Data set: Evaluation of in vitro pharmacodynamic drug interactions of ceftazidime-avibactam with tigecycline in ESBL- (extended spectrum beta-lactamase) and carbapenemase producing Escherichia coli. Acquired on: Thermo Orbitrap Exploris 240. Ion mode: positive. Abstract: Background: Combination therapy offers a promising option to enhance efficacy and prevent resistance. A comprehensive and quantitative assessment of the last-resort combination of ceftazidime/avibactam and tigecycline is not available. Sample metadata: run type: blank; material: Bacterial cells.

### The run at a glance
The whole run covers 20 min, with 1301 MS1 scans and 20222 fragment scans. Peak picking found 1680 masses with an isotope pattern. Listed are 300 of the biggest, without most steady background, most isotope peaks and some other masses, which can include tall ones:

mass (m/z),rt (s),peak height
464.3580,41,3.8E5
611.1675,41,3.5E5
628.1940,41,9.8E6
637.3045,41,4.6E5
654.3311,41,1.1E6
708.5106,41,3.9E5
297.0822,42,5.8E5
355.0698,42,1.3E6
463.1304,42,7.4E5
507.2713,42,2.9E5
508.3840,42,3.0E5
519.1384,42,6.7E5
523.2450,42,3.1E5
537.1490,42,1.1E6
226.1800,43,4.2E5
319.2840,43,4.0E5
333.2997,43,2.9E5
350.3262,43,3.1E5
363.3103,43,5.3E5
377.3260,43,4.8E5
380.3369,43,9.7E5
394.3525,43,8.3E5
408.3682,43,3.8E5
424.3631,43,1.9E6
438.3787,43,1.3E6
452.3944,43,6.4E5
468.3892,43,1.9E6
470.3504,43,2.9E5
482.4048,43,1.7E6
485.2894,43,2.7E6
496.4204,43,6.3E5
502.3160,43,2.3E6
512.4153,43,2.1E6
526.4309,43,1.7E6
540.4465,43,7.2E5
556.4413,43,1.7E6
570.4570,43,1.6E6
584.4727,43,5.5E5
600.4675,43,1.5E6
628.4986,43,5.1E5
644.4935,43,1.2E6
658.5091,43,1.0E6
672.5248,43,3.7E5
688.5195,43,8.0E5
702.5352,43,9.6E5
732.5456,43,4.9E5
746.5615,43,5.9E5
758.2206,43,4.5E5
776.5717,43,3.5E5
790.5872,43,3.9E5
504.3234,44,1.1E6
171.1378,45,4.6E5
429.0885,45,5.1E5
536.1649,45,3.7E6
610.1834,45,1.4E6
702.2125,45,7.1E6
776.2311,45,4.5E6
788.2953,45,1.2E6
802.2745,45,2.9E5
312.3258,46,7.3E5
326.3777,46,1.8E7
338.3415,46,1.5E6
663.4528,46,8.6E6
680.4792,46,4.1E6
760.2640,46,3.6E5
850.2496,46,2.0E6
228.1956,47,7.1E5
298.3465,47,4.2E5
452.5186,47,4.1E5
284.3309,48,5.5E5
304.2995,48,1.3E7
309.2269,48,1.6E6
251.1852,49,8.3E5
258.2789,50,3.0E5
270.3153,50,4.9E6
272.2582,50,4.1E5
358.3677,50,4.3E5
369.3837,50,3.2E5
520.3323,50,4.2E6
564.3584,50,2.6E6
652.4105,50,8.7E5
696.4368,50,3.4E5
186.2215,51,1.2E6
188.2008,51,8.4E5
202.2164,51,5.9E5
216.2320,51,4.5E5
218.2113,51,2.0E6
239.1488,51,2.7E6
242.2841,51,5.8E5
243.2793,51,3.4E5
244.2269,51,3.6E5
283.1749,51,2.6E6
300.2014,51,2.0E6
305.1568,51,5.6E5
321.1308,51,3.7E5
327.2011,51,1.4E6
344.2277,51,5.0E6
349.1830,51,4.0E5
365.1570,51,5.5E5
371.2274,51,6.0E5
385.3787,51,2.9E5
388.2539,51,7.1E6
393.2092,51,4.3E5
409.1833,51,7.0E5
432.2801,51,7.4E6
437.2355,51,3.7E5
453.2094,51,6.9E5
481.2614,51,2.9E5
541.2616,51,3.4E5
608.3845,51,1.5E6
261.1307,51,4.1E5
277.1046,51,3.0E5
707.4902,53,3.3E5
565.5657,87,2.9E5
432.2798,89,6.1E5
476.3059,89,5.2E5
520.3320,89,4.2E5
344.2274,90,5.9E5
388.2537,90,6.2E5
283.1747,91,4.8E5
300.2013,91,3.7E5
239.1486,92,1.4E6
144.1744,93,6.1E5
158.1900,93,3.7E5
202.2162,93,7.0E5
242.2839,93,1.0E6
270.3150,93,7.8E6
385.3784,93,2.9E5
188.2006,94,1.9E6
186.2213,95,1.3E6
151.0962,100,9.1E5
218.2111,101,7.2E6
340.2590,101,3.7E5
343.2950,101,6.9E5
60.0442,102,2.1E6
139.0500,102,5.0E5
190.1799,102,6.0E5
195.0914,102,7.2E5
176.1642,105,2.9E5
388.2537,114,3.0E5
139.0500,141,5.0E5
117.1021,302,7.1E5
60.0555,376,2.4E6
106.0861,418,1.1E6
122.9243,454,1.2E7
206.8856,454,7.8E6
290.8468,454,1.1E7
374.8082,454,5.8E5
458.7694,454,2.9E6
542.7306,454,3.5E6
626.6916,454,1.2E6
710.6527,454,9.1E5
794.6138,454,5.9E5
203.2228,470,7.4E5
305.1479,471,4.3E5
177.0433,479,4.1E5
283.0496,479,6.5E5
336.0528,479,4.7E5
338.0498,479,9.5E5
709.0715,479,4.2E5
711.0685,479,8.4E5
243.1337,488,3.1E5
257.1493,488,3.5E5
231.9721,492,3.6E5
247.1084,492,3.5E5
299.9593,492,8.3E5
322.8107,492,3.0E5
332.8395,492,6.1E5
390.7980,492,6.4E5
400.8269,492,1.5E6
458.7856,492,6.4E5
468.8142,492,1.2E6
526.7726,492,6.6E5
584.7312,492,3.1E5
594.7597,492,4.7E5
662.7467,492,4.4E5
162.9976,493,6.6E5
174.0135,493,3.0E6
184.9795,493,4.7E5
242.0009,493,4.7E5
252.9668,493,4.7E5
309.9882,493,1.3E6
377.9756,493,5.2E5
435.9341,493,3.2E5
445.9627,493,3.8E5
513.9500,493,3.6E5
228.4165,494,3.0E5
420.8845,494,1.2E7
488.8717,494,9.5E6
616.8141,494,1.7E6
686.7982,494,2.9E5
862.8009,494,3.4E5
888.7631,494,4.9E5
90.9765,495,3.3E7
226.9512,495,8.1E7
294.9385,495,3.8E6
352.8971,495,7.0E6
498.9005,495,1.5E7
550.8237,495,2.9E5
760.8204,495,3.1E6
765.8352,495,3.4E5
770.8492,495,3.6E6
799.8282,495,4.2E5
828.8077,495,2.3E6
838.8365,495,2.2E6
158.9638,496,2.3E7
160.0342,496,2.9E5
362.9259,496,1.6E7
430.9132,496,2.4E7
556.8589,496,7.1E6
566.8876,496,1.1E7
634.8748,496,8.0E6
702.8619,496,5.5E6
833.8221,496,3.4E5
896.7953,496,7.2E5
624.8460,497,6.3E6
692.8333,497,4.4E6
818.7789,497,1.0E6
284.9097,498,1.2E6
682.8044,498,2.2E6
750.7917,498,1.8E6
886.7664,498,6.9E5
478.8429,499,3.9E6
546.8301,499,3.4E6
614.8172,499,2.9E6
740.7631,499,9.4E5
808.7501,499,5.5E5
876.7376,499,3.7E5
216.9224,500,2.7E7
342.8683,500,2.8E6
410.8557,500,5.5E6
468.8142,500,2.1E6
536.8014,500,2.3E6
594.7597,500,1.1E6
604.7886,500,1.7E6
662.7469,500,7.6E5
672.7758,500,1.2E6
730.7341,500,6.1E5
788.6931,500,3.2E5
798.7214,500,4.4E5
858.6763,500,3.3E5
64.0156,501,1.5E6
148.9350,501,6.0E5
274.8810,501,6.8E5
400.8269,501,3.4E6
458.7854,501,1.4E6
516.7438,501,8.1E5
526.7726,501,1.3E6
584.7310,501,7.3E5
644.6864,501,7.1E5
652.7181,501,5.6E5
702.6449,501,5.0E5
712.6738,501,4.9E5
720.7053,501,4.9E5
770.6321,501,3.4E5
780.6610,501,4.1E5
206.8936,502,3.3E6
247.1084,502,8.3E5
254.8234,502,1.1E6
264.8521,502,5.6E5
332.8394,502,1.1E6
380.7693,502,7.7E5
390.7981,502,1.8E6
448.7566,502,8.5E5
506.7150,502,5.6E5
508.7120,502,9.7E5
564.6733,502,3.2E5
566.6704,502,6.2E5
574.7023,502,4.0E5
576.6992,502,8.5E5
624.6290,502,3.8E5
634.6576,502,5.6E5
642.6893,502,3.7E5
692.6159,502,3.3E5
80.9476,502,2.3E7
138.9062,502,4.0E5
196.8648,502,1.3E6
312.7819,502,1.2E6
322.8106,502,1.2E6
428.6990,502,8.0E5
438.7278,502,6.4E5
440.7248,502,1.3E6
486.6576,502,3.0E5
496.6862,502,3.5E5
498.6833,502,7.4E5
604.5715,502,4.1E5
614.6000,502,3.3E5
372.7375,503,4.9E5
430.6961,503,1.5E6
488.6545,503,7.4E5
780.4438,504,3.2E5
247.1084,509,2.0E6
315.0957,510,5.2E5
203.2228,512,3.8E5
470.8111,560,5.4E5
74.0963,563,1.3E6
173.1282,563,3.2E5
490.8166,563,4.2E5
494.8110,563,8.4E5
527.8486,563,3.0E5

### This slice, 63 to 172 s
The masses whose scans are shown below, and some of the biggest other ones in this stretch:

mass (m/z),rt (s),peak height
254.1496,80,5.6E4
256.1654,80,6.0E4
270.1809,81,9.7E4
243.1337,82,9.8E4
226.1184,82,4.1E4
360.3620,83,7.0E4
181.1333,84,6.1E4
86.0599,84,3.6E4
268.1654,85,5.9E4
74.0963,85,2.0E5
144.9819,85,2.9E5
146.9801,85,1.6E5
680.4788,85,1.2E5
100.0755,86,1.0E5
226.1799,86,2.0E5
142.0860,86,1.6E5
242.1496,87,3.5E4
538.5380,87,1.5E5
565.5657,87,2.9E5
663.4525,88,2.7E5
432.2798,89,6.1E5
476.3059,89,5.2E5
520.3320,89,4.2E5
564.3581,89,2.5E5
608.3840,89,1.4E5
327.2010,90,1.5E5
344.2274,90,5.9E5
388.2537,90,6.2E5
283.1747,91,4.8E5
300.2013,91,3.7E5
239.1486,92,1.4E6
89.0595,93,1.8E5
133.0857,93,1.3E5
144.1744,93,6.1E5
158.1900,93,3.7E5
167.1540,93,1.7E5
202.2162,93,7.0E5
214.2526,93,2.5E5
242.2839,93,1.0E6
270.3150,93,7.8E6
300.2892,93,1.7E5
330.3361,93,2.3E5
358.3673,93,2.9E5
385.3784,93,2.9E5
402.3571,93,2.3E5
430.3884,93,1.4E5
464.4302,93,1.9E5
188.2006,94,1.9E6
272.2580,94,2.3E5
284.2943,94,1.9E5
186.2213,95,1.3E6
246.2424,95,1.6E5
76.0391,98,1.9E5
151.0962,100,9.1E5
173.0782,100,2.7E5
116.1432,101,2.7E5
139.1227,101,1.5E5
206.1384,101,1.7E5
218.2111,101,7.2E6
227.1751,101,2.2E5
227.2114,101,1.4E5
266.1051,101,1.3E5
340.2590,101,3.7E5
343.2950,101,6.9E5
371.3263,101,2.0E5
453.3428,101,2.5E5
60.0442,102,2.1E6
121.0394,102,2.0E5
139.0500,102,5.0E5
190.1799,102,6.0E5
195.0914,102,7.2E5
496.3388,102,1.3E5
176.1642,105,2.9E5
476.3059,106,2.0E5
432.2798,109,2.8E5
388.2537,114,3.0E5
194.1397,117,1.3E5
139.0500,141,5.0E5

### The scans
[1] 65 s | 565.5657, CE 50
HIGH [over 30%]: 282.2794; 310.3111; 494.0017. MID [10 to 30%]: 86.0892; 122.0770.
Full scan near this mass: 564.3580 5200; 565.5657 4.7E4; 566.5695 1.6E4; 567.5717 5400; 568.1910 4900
The ion is C36H73N2O2+.
Peaks:
310.3111 = C20H40NO+
282.2794 = C18H36NO+
Candidates for C36H72N2O2 [M+H]+, with the chance of each:
N-[2-(hexadecanoylamino)ethyl]octadecanamide, CCCCCCCCCCCCCCCCCC(=O)NCCNC(=O)CCCCCCCCCCCCCCC (26%)
N-[4-(hexadecanoylamino)butyl]hexadecanamide, CCCCCCCCCCCCCCCC(=O)NCCCCNC(=O)CCCCCCCCCCCCCCC (4%)
not listed (70%)

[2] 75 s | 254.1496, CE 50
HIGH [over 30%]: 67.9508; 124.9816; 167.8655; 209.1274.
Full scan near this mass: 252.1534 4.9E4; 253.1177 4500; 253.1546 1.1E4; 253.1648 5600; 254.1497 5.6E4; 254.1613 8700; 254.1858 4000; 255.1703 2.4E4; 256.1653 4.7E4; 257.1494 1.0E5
The ion is C12H20N3O3+. A better scan would help confirm this. Much of the strong signal is not assigned to this ion.

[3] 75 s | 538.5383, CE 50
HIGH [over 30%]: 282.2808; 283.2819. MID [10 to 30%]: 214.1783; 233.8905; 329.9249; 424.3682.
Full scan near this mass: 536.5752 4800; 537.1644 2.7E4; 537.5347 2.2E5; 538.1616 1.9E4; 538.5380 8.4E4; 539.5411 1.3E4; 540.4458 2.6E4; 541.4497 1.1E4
The ion is C34H69N2O2+. What was isolated is the M+1 isotope of that ion.

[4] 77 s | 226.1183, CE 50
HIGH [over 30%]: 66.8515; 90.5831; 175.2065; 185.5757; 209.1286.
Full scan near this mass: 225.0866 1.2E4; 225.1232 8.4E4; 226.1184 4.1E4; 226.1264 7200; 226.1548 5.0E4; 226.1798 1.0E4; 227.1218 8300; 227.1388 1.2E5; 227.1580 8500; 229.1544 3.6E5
The ion is C10H16N3O3+. Another ion of the same compound would help confirm this. Much of the strong signal is not assigned to this ion. The spectrum may be mixed.

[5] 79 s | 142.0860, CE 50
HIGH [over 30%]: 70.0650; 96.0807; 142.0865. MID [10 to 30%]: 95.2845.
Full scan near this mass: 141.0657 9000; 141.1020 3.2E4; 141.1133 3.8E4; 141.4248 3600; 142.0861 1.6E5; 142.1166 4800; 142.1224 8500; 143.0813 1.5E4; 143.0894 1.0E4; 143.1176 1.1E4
The ion is C7H12NO2+.
Peaks:
142.0865 = C7H12NO2+ precursor
96.0807 = C6H10N+ (CH2O2 lost)
70.0650 = C4H8N+ (C3H4O2 lost)
Candidates for C7H11NO2 [M+H]+, with the chance of each:
CC1OC(=O)C2CCCN12 (14%)
not listed (86%)

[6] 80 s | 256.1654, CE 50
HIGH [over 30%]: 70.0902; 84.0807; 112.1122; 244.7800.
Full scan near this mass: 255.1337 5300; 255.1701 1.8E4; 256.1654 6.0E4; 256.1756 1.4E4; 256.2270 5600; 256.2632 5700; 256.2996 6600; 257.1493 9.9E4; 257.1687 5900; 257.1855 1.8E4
Tentative composition C12H22N3O3+. A better scan would help confirm this.
Peaks:
112.1122 = C7H14N+
84.0807 = C5H10N+

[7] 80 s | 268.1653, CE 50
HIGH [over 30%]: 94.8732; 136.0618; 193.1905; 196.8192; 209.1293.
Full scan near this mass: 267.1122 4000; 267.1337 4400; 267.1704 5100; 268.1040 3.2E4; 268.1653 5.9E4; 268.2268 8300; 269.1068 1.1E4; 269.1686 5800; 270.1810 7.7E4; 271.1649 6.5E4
Tentative composition C13H22N3O3+. Another ion of the same compound would help confirm this.

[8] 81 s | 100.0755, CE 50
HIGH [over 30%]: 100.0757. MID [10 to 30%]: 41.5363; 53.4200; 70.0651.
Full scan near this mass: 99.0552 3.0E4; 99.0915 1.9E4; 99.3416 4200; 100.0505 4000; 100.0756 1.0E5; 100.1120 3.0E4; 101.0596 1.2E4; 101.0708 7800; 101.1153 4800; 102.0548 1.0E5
The ion is C5H10NO+. Possibly formed in the source.

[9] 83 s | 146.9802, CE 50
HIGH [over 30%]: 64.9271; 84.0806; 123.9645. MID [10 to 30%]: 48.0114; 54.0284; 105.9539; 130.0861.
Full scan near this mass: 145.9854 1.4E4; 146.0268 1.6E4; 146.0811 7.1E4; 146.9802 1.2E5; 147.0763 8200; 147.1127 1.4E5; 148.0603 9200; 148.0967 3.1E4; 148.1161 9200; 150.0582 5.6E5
No confident formula. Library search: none. The spectrum may be mixed.

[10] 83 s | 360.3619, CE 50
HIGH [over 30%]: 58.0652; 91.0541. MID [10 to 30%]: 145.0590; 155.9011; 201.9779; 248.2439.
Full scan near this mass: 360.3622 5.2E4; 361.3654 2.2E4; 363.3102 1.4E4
The ion is C25H46N+. Class: Benzene and substituted derivatives.
Peaks:
91.0541 = C7H7+
58.0652 = C3H8N+

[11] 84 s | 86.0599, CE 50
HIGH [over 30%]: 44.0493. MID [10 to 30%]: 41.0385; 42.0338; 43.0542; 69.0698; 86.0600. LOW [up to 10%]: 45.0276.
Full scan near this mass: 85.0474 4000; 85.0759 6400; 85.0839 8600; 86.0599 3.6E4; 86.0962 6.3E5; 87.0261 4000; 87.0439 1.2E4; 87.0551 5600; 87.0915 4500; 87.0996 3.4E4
Likely formula C4H7NO ([M+H]+, ion C4H8NO+). The spectrum may be mixed.
Peaks:
86.0600 = C4H8NO+ precursor
44.0493 = C2H6N+ (C2H2O lost)
43.0542 = C3H7+ (HNCO lost)
42.0338 = C2H4N+ (C2H4O lost)
41.0385 = C3H5+ (CH3NO lost)

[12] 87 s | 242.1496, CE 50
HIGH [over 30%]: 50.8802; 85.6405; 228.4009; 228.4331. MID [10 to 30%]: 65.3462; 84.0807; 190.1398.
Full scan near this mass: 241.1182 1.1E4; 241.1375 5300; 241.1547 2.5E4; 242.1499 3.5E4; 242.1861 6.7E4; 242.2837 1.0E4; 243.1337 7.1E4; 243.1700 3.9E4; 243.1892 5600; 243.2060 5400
The ion is C11H20N3O3+. Another ion of the same compound would help confirm this. Much of the strong signal is not assigned to this ion. The spectrum may be mixed.

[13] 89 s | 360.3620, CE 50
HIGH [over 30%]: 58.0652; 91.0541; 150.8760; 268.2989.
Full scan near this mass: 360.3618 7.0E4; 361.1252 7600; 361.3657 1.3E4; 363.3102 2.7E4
Cetalkonium, CCCCCCCCCCCCCCCC[N+](C)(C)Cc1ccccc1 or a close isomer (C25H46N, [M]+). Class: Benzene and substituted derivatives.
Peaks:
91.0541 = C7H7+
58.0652 = C3H8N+

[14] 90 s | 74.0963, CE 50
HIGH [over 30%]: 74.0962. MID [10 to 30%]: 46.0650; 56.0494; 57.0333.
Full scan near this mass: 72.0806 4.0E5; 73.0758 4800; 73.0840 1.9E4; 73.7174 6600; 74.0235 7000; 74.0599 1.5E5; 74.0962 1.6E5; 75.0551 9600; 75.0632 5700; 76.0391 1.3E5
The ion is C4H12N+. A better scan would help confirm this. The spectrum may be mixed.

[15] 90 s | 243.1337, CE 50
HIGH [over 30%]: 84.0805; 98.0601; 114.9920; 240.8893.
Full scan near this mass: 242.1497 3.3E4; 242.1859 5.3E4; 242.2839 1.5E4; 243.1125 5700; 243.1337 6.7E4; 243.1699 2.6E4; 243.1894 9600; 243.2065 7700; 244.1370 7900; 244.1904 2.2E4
Tentative composition C11H19N2O4+.
Peaks:
98.0601 = C5H8NO+
84.0805 = C5H10N+

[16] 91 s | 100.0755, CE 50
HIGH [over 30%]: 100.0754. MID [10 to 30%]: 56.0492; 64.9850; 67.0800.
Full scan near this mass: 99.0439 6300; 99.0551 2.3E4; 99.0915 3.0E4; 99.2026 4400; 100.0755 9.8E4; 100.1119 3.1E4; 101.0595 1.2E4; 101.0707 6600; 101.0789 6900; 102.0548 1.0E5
The ion is C5H10NO+.

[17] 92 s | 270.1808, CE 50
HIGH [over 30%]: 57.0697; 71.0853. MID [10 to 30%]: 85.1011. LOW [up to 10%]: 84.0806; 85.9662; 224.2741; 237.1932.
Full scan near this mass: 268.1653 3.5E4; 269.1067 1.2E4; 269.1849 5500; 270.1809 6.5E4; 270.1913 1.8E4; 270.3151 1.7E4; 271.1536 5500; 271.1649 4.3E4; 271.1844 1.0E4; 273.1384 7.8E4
The ion is C13H24N3O3+. Class: Carboxylic acids and derivatives. A better scan would help confirm this.
Peaks:
85.1011 = C6H13+
84.0806 = C5H10N+
71.0853 = C5H11+
57.0697 = C4H9+

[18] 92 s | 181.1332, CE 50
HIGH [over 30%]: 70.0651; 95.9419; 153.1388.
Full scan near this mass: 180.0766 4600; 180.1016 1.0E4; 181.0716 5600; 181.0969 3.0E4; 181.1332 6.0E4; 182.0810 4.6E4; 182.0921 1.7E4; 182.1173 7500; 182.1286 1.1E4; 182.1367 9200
Likely formula C10H16N2O ([M+H]+, ion C10H17N2O+).
Peaks:
153.1388 = C9H17N2+ (CO lost)
70.0651 = C4H8N+
Candidates for C10H16N2O [M+H]+, with the chance of each:
Smipine, O=CN1CCCCC1C1=NCCC1 (14%)
2-(3,4-dihydro-2H-pyrrol-4-yl)piperidine-1-carbaldehyde, O=CN1CCCCC1C1C=NCC1 (6%)
not listed (80%)

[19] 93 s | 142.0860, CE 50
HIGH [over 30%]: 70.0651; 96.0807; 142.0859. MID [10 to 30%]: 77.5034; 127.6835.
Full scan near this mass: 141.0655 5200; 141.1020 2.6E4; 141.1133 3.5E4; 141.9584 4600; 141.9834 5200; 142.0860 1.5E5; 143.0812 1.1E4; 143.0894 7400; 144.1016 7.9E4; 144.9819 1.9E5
The ion is C7H12NO2+.
Peaks:
142.0859 = C7H12NO2+ precursor
96.0807 = C6H10N+ (CH2O2 lost)
70.0651 = C4H8N+ (C3H4O2 lost)
Candidates for C7H11NO2 [M+H]+, with the chance of each:
CC1OC(=O)C2CCCN12 (14%)
not listed (86%)

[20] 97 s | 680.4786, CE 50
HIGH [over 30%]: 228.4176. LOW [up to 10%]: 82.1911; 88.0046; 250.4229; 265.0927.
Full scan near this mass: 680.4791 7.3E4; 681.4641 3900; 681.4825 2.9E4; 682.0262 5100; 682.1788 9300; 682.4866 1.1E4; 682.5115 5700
The ion is C42H67NO4P+. Another ion of the same compound would help confirm this. Much of the strong signal is not assigned to this ion.

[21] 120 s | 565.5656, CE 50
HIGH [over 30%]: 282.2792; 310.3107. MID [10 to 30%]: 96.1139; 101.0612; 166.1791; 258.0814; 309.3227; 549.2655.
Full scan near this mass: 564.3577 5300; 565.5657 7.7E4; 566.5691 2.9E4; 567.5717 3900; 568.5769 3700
Tentatively N-[2-(hexadecanoylamino)ethyl]octadecanamide, CCCCCCCCCCCCCCCCCC(=O)NCCNC(=O)CCCCCCCCCCCCCCC or a related isomer (C36H72N2O2, [M+H]+). A better scan would help confirm this.
Peaks:
310.3107 = C20H40NO+
282.2792 = C18H36NO+

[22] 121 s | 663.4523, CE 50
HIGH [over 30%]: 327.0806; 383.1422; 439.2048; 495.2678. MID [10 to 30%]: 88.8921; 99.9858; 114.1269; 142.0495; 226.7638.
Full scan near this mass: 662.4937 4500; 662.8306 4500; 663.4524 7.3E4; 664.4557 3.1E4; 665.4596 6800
The ion is C42H64O4P+.

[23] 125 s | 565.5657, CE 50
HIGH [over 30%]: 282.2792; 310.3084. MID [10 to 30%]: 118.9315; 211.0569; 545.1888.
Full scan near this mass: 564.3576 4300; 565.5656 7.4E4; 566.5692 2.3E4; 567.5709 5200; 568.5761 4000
Tentative composition C36H73N2O2+.

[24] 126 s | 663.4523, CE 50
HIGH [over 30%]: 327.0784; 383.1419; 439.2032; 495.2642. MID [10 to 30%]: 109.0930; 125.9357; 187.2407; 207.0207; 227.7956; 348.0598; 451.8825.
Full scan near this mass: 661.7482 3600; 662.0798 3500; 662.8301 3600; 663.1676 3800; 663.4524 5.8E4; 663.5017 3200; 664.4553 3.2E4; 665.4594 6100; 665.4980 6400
The ion is C42H64O4P+.

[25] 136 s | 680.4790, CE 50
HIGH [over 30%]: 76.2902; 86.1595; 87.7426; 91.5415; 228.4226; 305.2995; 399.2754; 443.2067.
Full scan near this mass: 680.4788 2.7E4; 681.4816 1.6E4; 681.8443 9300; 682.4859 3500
Tentative composition C42H67NO4P+. Another ion of the same compound would help confirm this. Much of the strong signal is not assigned to this ion.

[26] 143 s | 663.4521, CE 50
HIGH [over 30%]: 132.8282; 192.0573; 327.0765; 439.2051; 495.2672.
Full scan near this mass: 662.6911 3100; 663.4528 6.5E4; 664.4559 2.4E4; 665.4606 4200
The ion is C42H64O4P+. A better scan would help confirm this.

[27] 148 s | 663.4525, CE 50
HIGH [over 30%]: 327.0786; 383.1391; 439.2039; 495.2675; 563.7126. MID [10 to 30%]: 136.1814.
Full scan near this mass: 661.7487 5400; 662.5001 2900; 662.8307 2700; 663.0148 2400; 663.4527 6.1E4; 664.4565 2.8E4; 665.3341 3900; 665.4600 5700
Likely Tris(2,4-di-tert-butylphenyl)phosphate, CC(C)(C)c1ccc(OP(=O)(Oc2ccc(C(C)(C)C)cc2C(C)(C)C)Oc2ccc(C(C)(C)C)cc2C(C)(C)C)c(C(C)(C)C)c1 or a close isomer (C42H63O4P, [M+H]+). Class: Organic phosphoric acids and derivatives.
Peaks:
495.2675 = C30H40O4P+
439.2039 = C26H32O4P+
327.0786 = C18H16O4P+
Candidates for C42H63O4P [M+H]+, with the chance of each:
Tris(2,4-di-tert-butylphenyl)phosphate, CC(C)(C)c1ccc(OP(=O)(Oc2ccc(C(C)(C)C)cc2C(C)(C)C)Oc2ccc(C(C)(C)C)cc2C(C)(C)C)c(C(C)(C)C)c1 (41%)
tris(3,5-ditert-butylphenyl) phosphate, CC(C)(C)c1cc(OP(=O)(Oc2cc(C(C)(C)C)cc(C(C)(C)C)c2)Oc2cc(C(C)(C)C)cc(C(C)(C)C)c2)cc(C(C)(C)C)c1 (3%)
not listed (56%)

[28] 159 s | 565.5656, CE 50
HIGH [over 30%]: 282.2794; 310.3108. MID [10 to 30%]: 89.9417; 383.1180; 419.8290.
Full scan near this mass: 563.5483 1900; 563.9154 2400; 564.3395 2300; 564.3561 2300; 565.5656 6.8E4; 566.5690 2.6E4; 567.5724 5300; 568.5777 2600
Tentative composition C36H73N2O2+.
Peaks:
310.3108 = C20H40NO+
282.2794 = C18H36NO+
Candidates for C36H72N2O2 [M+H]+, with the chance of each:
N-[2-(hexadecanoylamino)ethyl]octadecanamide, CCCCCCCCCCCCCCCCCC(=O)NCCNC(=O)CCCCCCCCCCCCCCC (18%)
not listed (82%)

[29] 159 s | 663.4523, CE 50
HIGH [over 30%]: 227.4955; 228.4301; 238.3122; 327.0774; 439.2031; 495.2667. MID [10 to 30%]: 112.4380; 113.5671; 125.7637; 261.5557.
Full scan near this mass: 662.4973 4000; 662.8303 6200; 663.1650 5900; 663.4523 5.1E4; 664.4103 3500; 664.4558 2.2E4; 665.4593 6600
The ion is C42H64O4P+. A better scan would help confirm this. Much of the strong signal is not assigned to this ion.

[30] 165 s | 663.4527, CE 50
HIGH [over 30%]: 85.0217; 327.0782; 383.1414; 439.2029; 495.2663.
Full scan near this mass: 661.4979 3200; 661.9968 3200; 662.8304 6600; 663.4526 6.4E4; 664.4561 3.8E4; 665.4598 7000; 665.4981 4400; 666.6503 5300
The ion is C42H64O4P+. Class: Organic phosphoric acids and derivatives.
Peaks:
495.2663 = C30H40O4P+
439.2029 = C26H32O4P+
383.1414 = C22H24O4P+
327.0782 = C18H16O4P+
Candidates for C42H63O4P [M+H]+, with the chance of each:
Tris(2,4-di-tert-butylphenyl)phosphate, CC(C)(C)c1ccc(OP(=O)(Oc2ccc(C(C)(C)C)cc2C(C)(C)C)Oc2ccc(C(C)(C)C)cc2C(C)(C)C)c(C(C)(C)C)c1 (28%)
tris[4-(2-methylheptan-2-yl)phenyl] phosphate, CCCCCC(C)(C)c1ccc(OP(=O)(Oc2ccc(C(C)(C)CCCCC)cc2)Oc2ccc(C(C)(C)CCCCC)cc2)cc1 (9%)
tris[2-(2,4,4-trimethylpentan-2-yl)phenyl] phosphate, CC(C)(C)CC(C)(C)c1ccccc1OP(=O)(Oc1ccccc1C(C)(C)CC(C)(C)C)Oc1ccccc1C(C)(C)CC(C)(C)C (4%)
tris[4-(2,4,4-trimethylpentan-2-yl)phenyl] phosphate, CC(C)(C)CC(C)(C)c1ccc(OP(=O)(Oc2ccc(C(C)(C)CC(C)(C)C)cc2)Oc2ccc(C(C)(C)CC(C)(C)C)cc2)cc1 (4%)
not listed (55%)

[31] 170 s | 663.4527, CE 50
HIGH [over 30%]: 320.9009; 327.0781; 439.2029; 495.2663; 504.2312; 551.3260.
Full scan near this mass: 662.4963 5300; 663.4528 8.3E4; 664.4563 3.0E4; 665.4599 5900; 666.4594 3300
Likely Tris(2,4-di-tert-butylphenyl)phosphate, CC(C)(C)c1ccc(OP(=O)(Oc2ccc(C(C)(C)C)cc2C(C)(C)C)Oc2ccc(C(C)(C)C)cc2C(C)(C)C)c(C(C)(C)C)c1 or a close isomer (C42H63O4P, [M+H]+). Class: Organic phosphoric acids and derivatives.
Peaks:
495.2663 = C30H40O4P+
439.2029 = C26H32O4P+
327.0781 = C18H16O4P+
Candidates for C42H63O4P [M+H]+, with the chance of each:
Tris(2,4-di-tert-butylphenyl)phosphate, CC(C)(C)c1ccc(OP(=O)(Oc2ccc(C(C)(C)C)cc2C(C)(C)C)Oc2ccc(C(C)(C)C)cc2C(C)(C)C)c(C(C)(C)C)c1 (41%)
tris(3,5-ditert-butylphenyl) phosphate, CC(C)(C)c1cc(OP(=O)(Oc2cc(C(C)(C)C)cc(C(C)(C)C)c2)Oc2cc(C(C)(C)C)cc(C(C)(C)C)c2)cc(C(C)(C)C)c1 (3%)
not listed (56%)

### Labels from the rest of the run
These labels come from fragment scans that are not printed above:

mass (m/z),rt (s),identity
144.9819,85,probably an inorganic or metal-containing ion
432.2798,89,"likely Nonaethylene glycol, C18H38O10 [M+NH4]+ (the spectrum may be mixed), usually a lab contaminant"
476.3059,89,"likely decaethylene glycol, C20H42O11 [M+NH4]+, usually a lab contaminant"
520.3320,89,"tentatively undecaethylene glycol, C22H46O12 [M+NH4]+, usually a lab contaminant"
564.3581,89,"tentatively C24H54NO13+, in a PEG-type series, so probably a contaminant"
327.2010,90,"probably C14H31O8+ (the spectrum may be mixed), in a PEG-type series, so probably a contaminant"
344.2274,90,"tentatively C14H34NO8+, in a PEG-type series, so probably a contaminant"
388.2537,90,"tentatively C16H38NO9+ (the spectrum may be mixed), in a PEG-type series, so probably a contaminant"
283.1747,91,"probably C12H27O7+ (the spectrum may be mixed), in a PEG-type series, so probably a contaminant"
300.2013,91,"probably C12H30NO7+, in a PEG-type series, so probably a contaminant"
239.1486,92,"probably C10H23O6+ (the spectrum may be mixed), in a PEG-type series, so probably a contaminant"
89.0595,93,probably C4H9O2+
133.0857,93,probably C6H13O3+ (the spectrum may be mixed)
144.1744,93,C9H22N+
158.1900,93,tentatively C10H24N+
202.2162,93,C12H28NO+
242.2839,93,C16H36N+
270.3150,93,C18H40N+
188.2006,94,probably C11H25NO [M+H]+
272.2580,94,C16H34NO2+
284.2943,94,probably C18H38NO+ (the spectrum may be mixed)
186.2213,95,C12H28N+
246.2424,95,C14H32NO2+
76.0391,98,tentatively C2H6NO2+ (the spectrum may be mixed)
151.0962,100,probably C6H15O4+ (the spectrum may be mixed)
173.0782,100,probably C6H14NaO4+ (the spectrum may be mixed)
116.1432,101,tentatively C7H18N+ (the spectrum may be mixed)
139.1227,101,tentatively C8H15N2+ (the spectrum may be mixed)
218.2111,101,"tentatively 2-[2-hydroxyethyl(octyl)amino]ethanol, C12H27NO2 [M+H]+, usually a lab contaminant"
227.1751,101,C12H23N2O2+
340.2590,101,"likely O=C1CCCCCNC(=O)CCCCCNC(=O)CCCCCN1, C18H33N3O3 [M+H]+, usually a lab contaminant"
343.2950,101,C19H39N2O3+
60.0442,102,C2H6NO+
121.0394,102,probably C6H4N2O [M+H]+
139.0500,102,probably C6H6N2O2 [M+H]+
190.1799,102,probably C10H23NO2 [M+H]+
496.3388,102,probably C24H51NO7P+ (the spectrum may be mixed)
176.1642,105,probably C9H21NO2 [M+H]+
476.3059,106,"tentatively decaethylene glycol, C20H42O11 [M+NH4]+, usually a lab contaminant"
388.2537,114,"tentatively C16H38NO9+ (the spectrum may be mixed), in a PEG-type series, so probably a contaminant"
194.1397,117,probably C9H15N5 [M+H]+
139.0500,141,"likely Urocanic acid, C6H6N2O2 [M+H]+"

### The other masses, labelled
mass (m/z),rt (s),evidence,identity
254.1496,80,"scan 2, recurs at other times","probably C12H20N3O3+ (the spectrum may be mixed) (perhaps background, or a peak's tail)"
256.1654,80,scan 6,tentatively C12H22N3O3+
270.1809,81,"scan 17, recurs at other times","probably C13H24N3O3+ (perhaps background, or a peak's tail)"
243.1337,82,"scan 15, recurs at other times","tentatively C11H19N2O4+ (perhaps background, or a peak's tail)"
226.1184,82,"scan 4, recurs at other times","probably C10H16N3O3+ (the spectrum may be mixed) (perhaps background, or a peak's tail)"
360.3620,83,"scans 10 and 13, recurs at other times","Cetalkonium or an isomer, C25H46N [M]+, usually a lab contaminant (perhaps background, or a peak's tail)"
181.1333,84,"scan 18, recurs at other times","probably C10H16N2O [M+H]+ (perhaps background, or a peak's tail)"
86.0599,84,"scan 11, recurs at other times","probably C4H7NO [M+H]+ (the spectrum may be mixed) (perhaps background, or a peak's tail)"
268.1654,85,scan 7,tentatively C13H22N3O3+
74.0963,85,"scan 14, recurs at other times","probably C4H12N+ (the spectrum may be mixed) (perhaps background, or a peak's tail)"
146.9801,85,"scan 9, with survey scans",probably an isotope peak of 144.9819
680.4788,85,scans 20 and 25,probably C42H67NO4P+ (the spectrum may be mixed)
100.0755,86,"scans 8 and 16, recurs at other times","probably C5H10NO+ (perhaps background, or a peak's tail)"
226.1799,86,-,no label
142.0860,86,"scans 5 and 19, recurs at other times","C7H12NO2+ (perhaps background, or a peak's tail)"
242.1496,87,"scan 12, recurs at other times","probably C11H20N3O3+ (the spectrum may be mixed) (perhaps background, or a peak's tail)"
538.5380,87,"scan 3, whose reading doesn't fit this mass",no label
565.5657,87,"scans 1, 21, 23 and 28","tentatively N-[2-(hexadecanoylamino)ethyl]octadecanamide or an isomer, C36H72N2O2 [M+H]+, usually a lab contaminant"
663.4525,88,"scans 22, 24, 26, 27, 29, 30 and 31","likely Tris(2,4-di-tert-butylphenyl)phosphate or an isomer, C42H63O4P [M+H]+, usually a lab contaminant"
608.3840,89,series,"likely an ethoxylated polymer, in a series with steps of C2H4O"
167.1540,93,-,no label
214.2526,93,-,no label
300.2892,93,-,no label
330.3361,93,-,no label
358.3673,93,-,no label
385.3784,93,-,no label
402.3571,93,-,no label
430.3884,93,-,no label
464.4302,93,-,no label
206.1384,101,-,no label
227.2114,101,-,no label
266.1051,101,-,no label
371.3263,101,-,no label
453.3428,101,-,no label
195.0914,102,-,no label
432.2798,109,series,"likely an ethoxylated polymer, in a series with steps of C2H4O"